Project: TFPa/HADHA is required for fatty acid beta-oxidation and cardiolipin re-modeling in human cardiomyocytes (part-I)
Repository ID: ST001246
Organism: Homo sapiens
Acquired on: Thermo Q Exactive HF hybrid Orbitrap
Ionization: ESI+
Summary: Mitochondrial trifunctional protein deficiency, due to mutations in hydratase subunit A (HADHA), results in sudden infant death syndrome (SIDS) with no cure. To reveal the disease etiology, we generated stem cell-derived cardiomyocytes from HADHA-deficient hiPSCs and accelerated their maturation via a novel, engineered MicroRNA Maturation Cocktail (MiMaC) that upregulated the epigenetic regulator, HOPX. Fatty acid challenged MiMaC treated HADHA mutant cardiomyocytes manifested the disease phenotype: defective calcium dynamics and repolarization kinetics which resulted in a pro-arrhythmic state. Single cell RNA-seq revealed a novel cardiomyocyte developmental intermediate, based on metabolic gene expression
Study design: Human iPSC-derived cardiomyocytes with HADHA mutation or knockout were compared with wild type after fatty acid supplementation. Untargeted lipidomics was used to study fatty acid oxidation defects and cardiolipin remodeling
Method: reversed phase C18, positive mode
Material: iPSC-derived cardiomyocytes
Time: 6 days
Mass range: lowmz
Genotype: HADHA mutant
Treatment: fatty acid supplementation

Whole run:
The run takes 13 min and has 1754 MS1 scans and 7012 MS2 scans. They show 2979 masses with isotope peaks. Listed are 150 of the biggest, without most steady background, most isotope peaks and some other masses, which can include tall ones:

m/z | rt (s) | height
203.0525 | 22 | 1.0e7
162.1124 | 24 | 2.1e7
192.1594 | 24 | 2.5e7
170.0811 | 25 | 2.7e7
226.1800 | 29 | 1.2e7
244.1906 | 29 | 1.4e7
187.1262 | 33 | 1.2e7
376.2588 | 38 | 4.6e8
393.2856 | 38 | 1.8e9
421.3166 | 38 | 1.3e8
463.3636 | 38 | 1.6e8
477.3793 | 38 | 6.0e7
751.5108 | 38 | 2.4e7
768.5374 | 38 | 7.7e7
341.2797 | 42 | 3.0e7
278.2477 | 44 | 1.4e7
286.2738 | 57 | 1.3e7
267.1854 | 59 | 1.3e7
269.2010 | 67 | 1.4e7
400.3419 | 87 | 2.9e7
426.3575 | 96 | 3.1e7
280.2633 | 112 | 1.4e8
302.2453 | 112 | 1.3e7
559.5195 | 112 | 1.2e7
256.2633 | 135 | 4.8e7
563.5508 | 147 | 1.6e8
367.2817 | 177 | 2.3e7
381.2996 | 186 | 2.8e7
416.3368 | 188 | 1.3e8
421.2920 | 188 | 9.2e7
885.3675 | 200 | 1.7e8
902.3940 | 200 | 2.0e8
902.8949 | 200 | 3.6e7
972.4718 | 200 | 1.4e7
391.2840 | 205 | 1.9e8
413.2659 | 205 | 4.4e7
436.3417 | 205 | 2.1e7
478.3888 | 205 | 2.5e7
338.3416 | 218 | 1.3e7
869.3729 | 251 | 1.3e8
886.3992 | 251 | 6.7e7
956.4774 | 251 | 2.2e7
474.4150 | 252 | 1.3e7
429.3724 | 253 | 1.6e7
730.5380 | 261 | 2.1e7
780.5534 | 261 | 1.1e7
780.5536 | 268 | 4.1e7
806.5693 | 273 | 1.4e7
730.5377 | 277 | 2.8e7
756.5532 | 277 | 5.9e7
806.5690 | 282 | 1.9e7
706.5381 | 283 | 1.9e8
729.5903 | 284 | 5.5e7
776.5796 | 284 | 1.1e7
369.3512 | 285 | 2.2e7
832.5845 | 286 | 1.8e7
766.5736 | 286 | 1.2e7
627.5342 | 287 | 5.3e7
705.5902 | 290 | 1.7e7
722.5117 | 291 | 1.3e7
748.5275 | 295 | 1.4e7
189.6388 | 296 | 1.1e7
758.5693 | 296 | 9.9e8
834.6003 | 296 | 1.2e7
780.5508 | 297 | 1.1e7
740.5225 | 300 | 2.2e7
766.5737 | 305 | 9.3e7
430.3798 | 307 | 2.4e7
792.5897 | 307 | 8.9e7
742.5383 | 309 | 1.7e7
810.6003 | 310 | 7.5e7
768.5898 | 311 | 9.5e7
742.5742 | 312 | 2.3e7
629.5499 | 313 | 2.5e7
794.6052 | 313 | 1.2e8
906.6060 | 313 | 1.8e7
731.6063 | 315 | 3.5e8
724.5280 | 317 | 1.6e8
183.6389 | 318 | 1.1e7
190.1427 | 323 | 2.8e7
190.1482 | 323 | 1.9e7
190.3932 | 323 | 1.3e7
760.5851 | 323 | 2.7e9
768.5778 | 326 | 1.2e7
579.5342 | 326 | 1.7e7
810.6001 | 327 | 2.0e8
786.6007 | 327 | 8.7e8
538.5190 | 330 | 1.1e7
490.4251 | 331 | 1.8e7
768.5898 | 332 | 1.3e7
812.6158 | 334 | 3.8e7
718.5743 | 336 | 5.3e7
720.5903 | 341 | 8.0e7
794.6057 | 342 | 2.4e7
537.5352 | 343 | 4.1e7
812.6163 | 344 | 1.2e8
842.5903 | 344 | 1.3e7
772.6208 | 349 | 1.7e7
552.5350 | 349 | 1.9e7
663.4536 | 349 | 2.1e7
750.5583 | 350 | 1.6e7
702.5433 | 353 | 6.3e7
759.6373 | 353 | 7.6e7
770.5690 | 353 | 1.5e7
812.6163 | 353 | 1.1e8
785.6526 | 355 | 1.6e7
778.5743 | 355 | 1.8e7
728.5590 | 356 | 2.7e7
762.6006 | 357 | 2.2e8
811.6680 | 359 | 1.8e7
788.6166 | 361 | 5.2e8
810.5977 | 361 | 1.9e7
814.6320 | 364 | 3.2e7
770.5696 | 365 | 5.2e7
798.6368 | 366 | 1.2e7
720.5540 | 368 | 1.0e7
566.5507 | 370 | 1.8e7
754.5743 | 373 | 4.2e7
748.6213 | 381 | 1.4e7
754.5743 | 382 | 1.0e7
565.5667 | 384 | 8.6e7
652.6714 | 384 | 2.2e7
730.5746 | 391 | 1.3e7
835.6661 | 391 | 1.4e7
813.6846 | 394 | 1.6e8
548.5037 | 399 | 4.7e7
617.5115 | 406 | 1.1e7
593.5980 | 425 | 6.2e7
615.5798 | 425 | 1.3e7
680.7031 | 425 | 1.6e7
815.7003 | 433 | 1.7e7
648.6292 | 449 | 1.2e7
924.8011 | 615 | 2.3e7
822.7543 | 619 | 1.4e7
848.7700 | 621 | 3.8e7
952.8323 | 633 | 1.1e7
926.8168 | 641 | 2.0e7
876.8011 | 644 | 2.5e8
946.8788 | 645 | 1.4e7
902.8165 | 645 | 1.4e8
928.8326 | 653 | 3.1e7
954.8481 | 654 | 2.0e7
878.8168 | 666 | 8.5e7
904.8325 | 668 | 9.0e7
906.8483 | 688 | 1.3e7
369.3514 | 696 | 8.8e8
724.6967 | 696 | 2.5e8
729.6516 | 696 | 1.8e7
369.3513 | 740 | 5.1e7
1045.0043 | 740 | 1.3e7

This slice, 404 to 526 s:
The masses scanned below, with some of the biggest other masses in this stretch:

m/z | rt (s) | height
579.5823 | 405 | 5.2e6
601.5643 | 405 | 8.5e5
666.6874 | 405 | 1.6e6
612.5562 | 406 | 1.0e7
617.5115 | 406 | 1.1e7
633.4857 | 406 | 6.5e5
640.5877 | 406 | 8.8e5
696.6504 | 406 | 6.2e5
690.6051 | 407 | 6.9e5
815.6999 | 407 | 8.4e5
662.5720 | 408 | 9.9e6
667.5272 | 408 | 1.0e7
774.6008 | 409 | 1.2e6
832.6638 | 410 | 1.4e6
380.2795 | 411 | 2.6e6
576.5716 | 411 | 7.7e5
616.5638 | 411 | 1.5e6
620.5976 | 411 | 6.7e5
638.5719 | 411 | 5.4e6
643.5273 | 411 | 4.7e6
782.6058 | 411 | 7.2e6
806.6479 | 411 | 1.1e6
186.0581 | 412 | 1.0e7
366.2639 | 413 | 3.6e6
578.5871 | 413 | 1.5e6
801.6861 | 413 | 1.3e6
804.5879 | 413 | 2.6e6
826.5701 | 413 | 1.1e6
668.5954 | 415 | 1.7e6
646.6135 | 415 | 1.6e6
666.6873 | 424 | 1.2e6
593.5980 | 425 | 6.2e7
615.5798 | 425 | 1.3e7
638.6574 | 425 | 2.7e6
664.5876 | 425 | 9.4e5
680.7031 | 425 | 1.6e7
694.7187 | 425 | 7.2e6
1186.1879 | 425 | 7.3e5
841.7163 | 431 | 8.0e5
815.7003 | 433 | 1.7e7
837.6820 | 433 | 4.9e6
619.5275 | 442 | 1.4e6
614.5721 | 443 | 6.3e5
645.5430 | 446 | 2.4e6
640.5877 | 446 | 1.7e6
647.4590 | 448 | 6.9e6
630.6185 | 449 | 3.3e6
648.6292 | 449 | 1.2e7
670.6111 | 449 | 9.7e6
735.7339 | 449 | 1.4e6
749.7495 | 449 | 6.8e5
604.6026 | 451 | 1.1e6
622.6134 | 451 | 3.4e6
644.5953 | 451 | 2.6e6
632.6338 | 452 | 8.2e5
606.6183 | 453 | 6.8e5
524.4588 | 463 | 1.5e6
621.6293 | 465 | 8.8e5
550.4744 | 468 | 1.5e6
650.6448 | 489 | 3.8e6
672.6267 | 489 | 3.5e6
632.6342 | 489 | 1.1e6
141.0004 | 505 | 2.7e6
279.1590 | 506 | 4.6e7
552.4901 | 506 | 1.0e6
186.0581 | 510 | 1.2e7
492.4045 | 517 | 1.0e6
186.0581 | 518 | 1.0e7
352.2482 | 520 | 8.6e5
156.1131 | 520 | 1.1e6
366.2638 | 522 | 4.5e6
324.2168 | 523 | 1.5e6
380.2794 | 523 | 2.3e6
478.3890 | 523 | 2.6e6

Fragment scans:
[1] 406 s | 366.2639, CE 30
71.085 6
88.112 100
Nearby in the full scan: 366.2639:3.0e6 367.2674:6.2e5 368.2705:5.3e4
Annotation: Best ion formula, uncertain: C21H36NO4+. Confidence 0.74.
Peak assignments: m/z 71.085 C5H11+; m/z 88.112 C5H14N+

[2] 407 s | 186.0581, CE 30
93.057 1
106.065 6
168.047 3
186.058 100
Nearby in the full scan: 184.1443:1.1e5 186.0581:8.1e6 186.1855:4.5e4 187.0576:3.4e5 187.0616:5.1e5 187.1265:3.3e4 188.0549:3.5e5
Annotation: Best ion formula, uncertain: C8H12NO2S+. The call may need more than this one scan. Confidence 0.82.
Peak assignments: m/z 93.057 C6H7N+•; m/z 106.065 C7H8N+ (loss of CH4O2S); m/z 168.047 C8H10NOS+ (loss of H2O); m/z 186.058 C8H12NO2S+ (precursor)

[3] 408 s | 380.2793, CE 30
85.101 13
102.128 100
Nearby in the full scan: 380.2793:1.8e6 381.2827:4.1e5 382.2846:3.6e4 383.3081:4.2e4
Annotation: Best ion formula, uncertain: C22H38NO4+. Confidence 0.82.
Peak assignments: m/z 85.101 C6H13+; m/z 102.128 C6H16N+

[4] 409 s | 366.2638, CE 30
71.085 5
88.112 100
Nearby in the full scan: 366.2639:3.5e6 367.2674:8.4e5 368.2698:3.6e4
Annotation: Best ion formula, uncertain: C21H36NO4+. Confidence 0.74.
Peak assignments: m/z 71.085 C5H11+; m/z 88.112 C5H14N+

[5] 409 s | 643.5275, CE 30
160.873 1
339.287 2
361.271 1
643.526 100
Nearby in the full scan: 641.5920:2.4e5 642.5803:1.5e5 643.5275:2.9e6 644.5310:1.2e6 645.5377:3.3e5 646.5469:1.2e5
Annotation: C39H72NaO5+; most likely C39H72O5 as [M+Na]+. No structure assigned. Confidence 0.83. Class: Glycerolipids.
Peak assignments: m/z 339.287 C19H40NaO3+; m/z 361.271 C21H38NaO3+; m/z 643.526 C39H72NaO5+ (precursor)

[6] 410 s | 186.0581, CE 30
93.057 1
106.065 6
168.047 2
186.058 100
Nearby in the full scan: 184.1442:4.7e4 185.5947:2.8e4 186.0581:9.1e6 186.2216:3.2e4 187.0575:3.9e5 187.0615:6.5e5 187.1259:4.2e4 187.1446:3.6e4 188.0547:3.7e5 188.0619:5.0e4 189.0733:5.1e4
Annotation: Best ion formula, uncertain: C8H12NO2S+. The call may need more than this one scan. Confidence 0.82.
Peak assignments: m/z 93.057 C6H7N+•; m/z 106.065 C7H8N+ (loss of CH4O2S); m/z 168.047 C8H10NOS+ (loss of H2O); m/z 186.058 C8H12NO2S+ (precursor)

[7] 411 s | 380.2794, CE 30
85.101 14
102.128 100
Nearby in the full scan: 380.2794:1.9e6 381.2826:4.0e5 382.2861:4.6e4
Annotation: Best ion formula, uncertain: C22H38NO4+. Confidence 0.82.
Peak assignments: m/z 85.101 C6H13+; m/z 102.128 C6H16N+

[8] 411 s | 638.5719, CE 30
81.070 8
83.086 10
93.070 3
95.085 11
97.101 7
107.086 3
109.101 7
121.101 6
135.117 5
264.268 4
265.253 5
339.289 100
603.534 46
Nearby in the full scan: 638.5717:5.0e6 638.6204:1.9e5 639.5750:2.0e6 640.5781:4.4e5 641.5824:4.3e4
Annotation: Elutes with scan 5, and together they fit one molecule, C39H72O5, as [M+Na]+ there and [M+NH4]+ here. diacylglycerol; DG 18:1_18:1; C39H72O5; [M+NH4]+. Chain lengths come from the fragments; sn-positions and double-bond positions are open.
Peak assignments: m/z 81.070 C6H9+; m/z 83.086 C6H11+; m/z 95.085 C7H11+; m/z 97.101 C7H13+; m/z 109.101 C8H13+; m/z 121.101 C9H13+; m/z 135.117 C10H15+; m/z 265.253 C18H33O+; m/z 339.289 C21H39O3+; m/z 603.534 C39H71O4+ (loss of H2O + NH3)

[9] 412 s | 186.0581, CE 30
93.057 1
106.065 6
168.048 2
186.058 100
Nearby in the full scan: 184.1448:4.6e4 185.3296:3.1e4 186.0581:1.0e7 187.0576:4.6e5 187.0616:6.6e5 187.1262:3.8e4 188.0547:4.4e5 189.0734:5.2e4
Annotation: Best ion formula, uncertain: C8H12NO2S+. The call may need more than this one scan. Confidence 0.81.
Peak assignments: m/z 93.057 C6H7N+•; m/z 106.065 C7H8N+ (loss of CH4O2S); m/z 168.048 C8H10NOS+ (loss of H2O); m/z 186.058 C8H12NO2S+ (precursor)

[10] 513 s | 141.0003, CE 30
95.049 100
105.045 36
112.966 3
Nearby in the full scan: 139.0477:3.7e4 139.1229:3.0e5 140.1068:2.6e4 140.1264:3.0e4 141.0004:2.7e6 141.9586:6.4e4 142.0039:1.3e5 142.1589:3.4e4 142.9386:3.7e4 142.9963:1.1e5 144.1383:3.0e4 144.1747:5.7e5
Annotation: Composition C6H5O2S+; not identified further. This scan alone may not settle the call. Some main peaks are unassigned, so the spectrum may be mixed.

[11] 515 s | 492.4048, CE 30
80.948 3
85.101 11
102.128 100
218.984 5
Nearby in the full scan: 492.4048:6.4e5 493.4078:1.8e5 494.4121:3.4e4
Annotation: Best ion formula, uncertain: C30H54NO4+. Confidence 0.69.
Peak assignments: m/z 85.101 C6H13+; m/z 102.128 C6H16N+

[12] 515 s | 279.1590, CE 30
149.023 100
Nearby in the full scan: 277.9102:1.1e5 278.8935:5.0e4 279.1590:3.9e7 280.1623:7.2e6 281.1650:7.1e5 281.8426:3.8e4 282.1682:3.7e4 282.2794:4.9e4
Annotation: [M+H]+ of C16H22O4; a weak lead is Dibutyl phthalate, CCCCOC(=O)c1ccccc1C(=O)OCCCC or something close to it. Confidence 0.59. Class: Benzene and substituted derivatives.
Structure candidates for C16H22O4 [M+H]+, most likely first: Dibutyl phthalate, CCCCOC(=O)c1ccccc1C(=O)OCCCC: 0.44; Diisobutyl phthalate, CC(C)COC(=O)c1ccccc1C(=O)OCC(C)C: 0.07; Octyl hydrogen phthalate, CCCCCCCCOC(=O)c1ccccc1C(=O)O: 0.05; none of these: 0.44
Peak assignments: m/z 149.023 C8H5O3+

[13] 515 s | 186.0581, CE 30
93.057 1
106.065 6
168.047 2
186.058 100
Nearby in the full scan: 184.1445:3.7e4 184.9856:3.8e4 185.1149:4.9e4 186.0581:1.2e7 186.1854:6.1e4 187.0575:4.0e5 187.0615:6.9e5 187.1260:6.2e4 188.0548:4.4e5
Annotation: Best ion formula, uncertain: C8H12NO2S+. The call may need more than this one scan. Confidence 0.81.
Peak assignments: m/z 93.057 C6H7N+•; m/z 106.065 C7H8N+ (loss of CH4O2S); m/z 168.047 C8H10NOS+ (loss of H2O); m/z 186.058 C8H12NO2S+ (precursor)

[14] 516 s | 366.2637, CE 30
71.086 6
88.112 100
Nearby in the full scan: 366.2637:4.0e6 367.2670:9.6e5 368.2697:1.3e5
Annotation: Best ion formula, uncertain: C21H36NO4+. Confidence 0.74.
Peak assignments: m/z 71.086 C5H11+; m/z 88.112 C5H14N+

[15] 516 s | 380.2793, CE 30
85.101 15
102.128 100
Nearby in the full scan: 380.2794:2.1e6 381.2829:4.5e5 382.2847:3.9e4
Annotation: Best ion formula, uncertain: C22H38NO4+. Confidence 0.82.
Peak assignments: m/z 85.101 C6H13+; m/z 102.128 C6H16N+

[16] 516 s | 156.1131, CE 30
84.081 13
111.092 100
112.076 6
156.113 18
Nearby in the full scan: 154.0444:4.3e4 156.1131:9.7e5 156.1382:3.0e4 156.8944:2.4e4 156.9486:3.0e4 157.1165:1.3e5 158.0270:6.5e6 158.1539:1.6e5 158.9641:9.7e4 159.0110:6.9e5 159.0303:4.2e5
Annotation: C7H14N3O+; most likely C7H13N3O as [M+H]+. No structure assigned. Confidence 0.71. Class: Carboxylic acids and derivatives.
Peak assignments: m/z 84.081 C5H10N+ (loss of C2H4N2O); m/z 111.092 C6H11N2+ (loss of CH3NO); m/z 112.076 C6H10NO+ (loss of CH4N2); m/z 156.113 C7H14N3O+ (precursor)

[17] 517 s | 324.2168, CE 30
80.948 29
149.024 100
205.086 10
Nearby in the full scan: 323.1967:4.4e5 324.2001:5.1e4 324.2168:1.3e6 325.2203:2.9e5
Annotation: C18H30NO4+; most likely C18H26O4 as [M+NH4]+. No structure assigned. Confidence 0.98. Class: Benzene and substituted derivatives.
Structure candidates for C18H26O4 [M+NH4]+, most likely first: 1-O-butyl 2-O-hexyl benzene-1,2-dicarboxylate, CCCCCCOC(=O)c1ccccc1C(=O)OCCCC: 0.12; none of these: 0.88
Peak assignments: m/z 149.024 C8H5O3+

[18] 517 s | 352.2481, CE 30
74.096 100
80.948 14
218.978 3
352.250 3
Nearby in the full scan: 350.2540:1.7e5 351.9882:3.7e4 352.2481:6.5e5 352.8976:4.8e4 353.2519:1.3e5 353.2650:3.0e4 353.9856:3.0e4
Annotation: Best ion formula, uncertain: C20H34NO4+. This scan alone may not settle the call. Confidence 0.90.
Peak assignments: m/z 74.096 C4H12N+; m/z 352.250 C20H34NO4+ (precursor)

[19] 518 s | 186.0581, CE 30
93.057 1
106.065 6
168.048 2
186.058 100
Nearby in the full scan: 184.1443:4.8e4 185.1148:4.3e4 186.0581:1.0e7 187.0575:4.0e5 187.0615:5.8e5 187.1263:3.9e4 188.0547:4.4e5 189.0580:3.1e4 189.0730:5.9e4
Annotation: Best ion formula, uncertain: C8H12NO2S+. The call may need more than this one scan. Confidence 0.81.
Peak assignments: m/z 93.057 C6H7N+•; m/z 106.065 C7H8N+ (loss of CH4O2S); m/z 168.048 C8H10NOS+ (loss of H2O); m/z 186.058 C8H12NO2S+ (precursor)

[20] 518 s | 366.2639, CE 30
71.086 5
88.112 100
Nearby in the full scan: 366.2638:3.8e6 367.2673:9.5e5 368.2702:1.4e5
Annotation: Best ion formula, uncertain: C21H36NO4+. Confidence 0.74.
Peak assignments: m/z 71.086 C5H11+; m/z 88.112 C5H14N+

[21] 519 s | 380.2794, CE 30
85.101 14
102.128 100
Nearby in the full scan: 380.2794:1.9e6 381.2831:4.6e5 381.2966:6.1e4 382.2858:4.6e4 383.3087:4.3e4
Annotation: Best ion formula, uncertain: C22H38NO4+. Confidence 0.82.
Peak assignments: m/z 85.101 C6H13+; m/z 102.128 C6H16N+

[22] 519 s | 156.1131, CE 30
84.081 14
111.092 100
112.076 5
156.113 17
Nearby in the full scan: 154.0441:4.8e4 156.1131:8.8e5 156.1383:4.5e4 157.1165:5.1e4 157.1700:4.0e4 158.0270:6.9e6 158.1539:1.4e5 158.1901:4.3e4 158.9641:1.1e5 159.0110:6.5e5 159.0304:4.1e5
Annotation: C7H14N3O+; most likely C7H13N3O as [M+H]+. No structure assigned. Confidence 0.71. Class: Carboxylic acids and derivatives.
Peak assignments: m/z 84.081 C5H10N+ (loss of C2H4N2O); m/z 111.092 C6H11N2+ (loss of CH3NO); m/z 112.076 C6H10NO+ (loss of CH4N2); m/z 156.113 C7H14N3O+ (precursor)

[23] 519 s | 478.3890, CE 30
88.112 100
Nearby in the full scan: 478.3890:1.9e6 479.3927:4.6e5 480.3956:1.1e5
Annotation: Best ion formula, uncertain: C29H52NO4+. Confidence 0.84. Class: Steroids and steroid derivatives.
Peak assignments: m/z 88.112 C5H14N+

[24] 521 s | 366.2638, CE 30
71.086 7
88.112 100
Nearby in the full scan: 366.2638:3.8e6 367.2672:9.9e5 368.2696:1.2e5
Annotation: Best ion formula, uncertain: C21H36NO4+. Confidence 0.74.
Peak assignments: m/z 71.086 C5H11+; m/z 88.112 C5H14N+

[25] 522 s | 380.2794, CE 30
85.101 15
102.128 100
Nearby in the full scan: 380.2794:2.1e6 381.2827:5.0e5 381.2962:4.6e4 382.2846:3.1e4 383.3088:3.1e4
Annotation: Best ion formula, uncertain: C22H38NO4+. Confidence 0.82.
Peak assignments: m/z 85.101 C6H13+; m/z 102.128 C6H16N+

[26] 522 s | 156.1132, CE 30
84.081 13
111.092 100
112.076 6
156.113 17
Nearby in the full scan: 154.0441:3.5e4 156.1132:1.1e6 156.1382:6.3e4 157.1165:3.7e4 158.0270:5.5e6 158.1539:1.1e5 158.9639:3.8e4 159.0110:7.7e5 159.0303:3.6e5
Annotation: C7H14N3O+; most likely C7H13N3O as [M+H]+. No structure assigned. Confidence 0.71. Class: Carboxylic acids and derivatives.
Peak assignments: m/z 84.081 C5H10N+ (loss of C2H4N2O); m/z 111.092 C6H11N2+ (loss of CH3NO); m/z 112.076 C6H10NO+ (loss of CH4N2); m/z 156.113 C7H14N3O+ (precursor)

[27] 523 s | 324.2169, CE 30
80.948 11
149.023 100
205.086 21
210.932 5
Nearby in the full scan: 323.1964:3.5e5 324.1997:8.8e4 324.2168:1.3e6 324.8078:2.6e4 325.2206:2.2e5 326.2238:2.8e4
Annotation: C18H30NO4+; most likely C18H26O4 as [M+NH4]+. No structure assigned. Confidence 0.98. Class: Benzene and substituted derivatives.
Structure candidates for C18H26O4 [M+NH4]+, most likely first: 1-O-butyl 2-O-hexyl benzene-1,2-dicarboxylate, CCCCCCOC(=O)c1ccccc1C(=O)OCCCC: 0.12; none of these: 0.88
Peak assignments: m/z 149.023 C8H5O3+

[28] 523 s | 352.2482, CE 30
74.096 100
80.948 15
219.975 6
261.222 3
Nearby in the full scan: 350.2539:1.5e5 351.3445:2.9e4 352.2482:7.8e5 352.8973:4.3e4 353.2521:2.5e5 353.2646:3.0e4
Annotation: Best ion formula, uncertain: C20H34NO4+. Confidence 0.72.
Peak assignments: m/z 74.096 C4H12N+

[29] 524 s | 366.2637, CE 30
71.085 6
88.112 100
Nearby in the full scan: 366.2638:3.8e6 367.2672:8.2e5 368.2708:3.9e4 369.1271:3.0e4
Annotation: Best ion formula, uncertain: C21H36NO4+. Confidence 0.74.
Peak assignments: m/z 71.085 C5H11+; m/z 88.112 C5H14N+

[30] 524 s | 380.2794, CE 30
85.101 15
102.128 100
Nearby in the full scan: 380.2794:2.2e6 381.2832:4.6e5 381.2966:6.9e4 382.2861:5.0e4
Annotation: Best ion formula, uncertain: C22H38NO4+. Confidence 0.82.
Peak assignments: m/z 85.101 C6H13+; m/z 102.128 C6H16N+

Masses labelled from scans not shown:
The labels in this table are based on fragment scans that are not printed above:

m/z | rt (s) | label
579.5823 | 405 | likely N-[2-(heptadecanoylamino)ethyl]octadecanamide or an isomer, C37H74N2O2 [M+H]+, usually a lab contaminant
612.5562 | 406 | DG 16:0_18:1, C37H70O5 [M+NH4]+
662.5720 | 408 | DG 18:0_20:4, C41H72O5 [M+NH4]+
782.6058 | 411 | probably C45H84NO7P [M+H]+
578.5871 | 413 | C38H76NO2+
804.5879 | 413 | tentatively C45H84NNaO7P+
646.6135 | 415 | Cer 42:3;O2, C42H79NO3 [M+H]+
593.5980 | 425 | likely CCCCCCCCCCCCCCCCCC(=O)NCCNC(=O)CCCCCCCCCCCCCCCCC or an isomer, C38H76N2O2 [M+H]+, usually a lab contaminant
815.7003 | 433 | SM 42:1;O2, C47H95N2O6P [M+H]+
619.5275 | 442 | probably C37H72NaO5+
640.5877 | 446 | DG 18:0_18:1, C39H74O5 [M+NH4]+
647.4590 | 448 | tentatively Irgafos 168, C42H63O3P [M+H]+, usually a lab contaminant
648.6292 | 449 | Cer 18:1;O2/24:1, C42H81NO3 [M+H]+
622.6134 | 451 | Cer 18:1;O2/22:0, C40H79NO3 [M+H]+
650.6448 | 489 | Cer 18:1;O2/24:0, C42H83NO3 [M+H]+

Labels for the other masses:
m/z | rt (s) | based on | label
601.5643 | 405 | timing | probably [M+Na]+ of the molecule that gives 579.5823 (C37H74N2O2), usually a lab contaminant
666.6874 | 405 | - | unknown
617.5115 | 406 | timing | probably [M+Na]+ of the molecule that gives 612.5562 (DG 16:0_18:1)
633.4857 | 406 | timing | probably [M+K]+ of the molecule that gives 612.5562 (DG 16:0_18:1)
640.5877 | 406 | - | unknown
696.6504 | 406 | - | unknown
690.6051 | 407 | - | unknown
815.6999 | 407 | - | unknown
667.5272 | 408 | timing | probably [M+Na]+ of the molecule that gives 662.5720 (DG 18:0_20:4)
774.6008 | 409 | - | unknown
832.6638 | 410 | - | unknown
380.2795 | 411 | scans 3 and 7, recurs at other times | tentatively C22H38NO4+ (perhaps background, or a peak's tail)
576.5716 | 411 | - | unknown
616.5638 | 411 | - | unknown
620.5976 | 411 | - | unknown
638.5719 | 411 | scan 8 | DG 18:1_18:1, C39H72O5 [M+NH4]+
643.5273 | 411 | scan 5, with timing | probably [M+Na]+ of the molecule that gives 638.5719 (DG 18:1_18:1)
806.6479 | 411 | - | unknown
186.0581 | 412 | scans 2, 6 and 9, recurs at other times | tentatively C8H12NO2S+ (perhaps background, or a peak's tail)
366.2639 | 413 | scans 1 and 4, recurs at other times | tentatively C21H36NO4+ (perhaps background, or a peak's tail)
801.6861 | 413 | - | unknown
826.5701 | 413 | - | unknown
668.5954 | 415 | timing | probably [M+Na]+ of the molecule that gives 646.6135 (Cer 42:3;O2)
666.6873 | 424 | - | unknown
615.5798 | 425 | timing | probably [M+Na]+ of the molecule that gives 593.5980 (C38H76N2O2), usually a lab contaminant
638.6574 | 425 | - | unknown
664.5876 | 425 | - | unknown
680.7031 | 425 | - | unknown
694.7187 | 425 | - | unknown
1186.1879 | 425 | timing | probably [2M+H]+ of the molecule that gives 593.5980 (C38H76N2O2), usually a lab contaminant
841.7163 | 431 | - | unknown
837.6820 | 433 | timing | probably [M+Na]+ of the molecule that gives 815.7003 (SM 42:1;O2)
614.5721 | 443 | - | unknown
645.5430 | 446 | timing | probably [M+Na]+ of the molecule that gives 640.5877 (DG 18:0_18:1)
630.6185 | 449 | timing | probably [M+H-H2O]+ of the molecule that gives 648.6292 (Cer 18:1;O2/24:1)
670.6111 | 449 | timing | probably [M+Na]+ of the molecule that gives 648.6292 (Cer 18:1;O2/24:1)
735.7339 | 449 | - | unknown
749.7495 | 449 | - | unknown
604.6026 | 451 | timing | probably [M+H-H2O]+ of the molecule that gives 622.6134 (Cer 18:1;O2/22:0)
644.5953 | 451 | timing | probably [M+Na]+ of the molecule that gives 622.6134 (Cer 18:1;O2/22:0)
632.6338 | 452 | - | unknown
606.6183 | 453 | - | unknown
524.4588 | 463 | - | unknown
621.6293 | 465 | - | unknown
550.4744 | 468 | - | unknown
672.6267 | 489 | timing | probably [M+Na]+ of the molecule that gives 650.6448 (Cer 18:1;O2/24:0)
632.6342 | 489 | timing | probably [M+H-H2O]+ of the molecule that gives 650.6448 (Cer 18:1;O2/24:0)
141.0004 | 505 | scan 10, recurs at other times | probably C6H5O2S+ (the spectrum may be mixed) (perhaps background, or a peak's tail)
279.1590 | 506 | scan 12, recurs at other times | tentatively Dibutyl phthalate or an isomer, C16H22O4 [M+H]+, usually a lab contaminant (perhaps background, or a peak's tail)
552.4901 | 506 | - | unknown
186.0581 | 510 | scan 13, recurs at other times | tentatively C8H12NO2S+ (perhaps background, or a peak's tail)
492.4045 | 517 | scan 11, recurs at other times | tentatively C30H54NO4+ (perhaps background, or a peak's tail)
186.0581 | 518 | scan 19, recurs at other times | tentatively C8H12NO2S+ (perhaps background, or a peak's tail)
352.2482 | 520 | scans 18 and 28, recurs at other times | tentatively C20H34NO4+ (perhaps background, or a peak's tail)
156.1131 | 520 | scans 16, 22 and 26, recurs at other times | probably C7H13N3O [M+H]+ (perhaps background, or a peak's tail)
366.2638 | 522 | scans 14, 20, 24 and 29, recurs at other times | tentatively C21H36NO4+ (perhaps background, or a peak's tail)
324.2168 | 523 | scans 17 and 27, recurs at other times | probably C18H26O4 [M+NH4]+ (perhaps background, or a peak's tail)
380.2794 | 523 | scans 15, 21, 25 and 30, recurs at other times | tentatively C22H38NO4+ (perhaps background, or a peak's tail)
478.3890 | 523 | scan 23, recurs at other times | tentatively C29H52NO4+ (perhaps background, or a peak's tail)

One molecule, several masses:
- At 405 s, 2 masses probably come from one molecule, likely N-[2-(heptadecanoylamino)ethyl]octadecanamide or an isomer (C37H74N2O2), usually a lab contaminant: 579.5823 [M+H]+ and 601.5643 [M+Na]+.
- At 406 s, 3 masses probably come from one molecule, DG 16:0_18:1 (C37H70O5): 612.5562 [M+NH4]+, 617.5115 [M+Na]+ and 633.4857 [M+K]+.
- At 408 s, 2 masses probably come from one molecule, DG 18:0_20:4 (C41H72O5): 662.5720 [M+NH4]+ and 667.5272 [M+Na]+.
- At 411 s, 2 masses probably come from one molecule, DG 18:1_18:1 (C39H72O5): 638.5719 [M+NH4]+ and 643.5273 [M+Na]+.
- At 415 s, 2 masses probably come from one molecule, Cer 42:3;O2 (C42H79NO3): 646.6135 [M+H]+ and 668.5954 [M+Na]+.
- At 425 s, 3 masses probably come from one molecule, likely CCCCCCCCCCCCCCCCCC(=O)NCCNC(=O)CCCCCCCCCCCCCCCCC or an isomer (C38H76N2O2), usually a lab contaminant: 593.5980 [M+H]+, 615.5798 [M+Na]+ and 1186.1879 [2M+H]+.
- At 433 s, 2 masses probably come from one molecule, SM 42:1;O2 (C47H95N2O6P): 815.7003 [M+H]+ and 837.6820 [M+Na]+.
- At 446 s, 2 masses probably come from one molecule, DG 18:0_18:1 (C39H74O5): 640.5877 [M+NH4]+ and 645.5430 [M+Na]+.
- At 449 s, 3 masses probably come from one molecule, Cer 18:1;O2/24:1 (C42H81NO3): 648.6292 [M+H]+, 670.6111 [M+Na]+ and 630.6185 [M+H-H2O]+.
- At 451 s, 3 masses probably come from one molecule, Cer 18:1;O2/22:0 (C40H79NO3): 622.6134 [M+H]+, 644.5953 [M+Na]+ and 604.6026 [M+H-H2O]+.
- At 489 s, 3 masses probably come from one molecule, Cer 18:1;O2/24:0 (C42H83NO3): 650.6448 [M+H]+, 672.6267 [M+Na]+ and 632.6342 [M+H-H2O]+.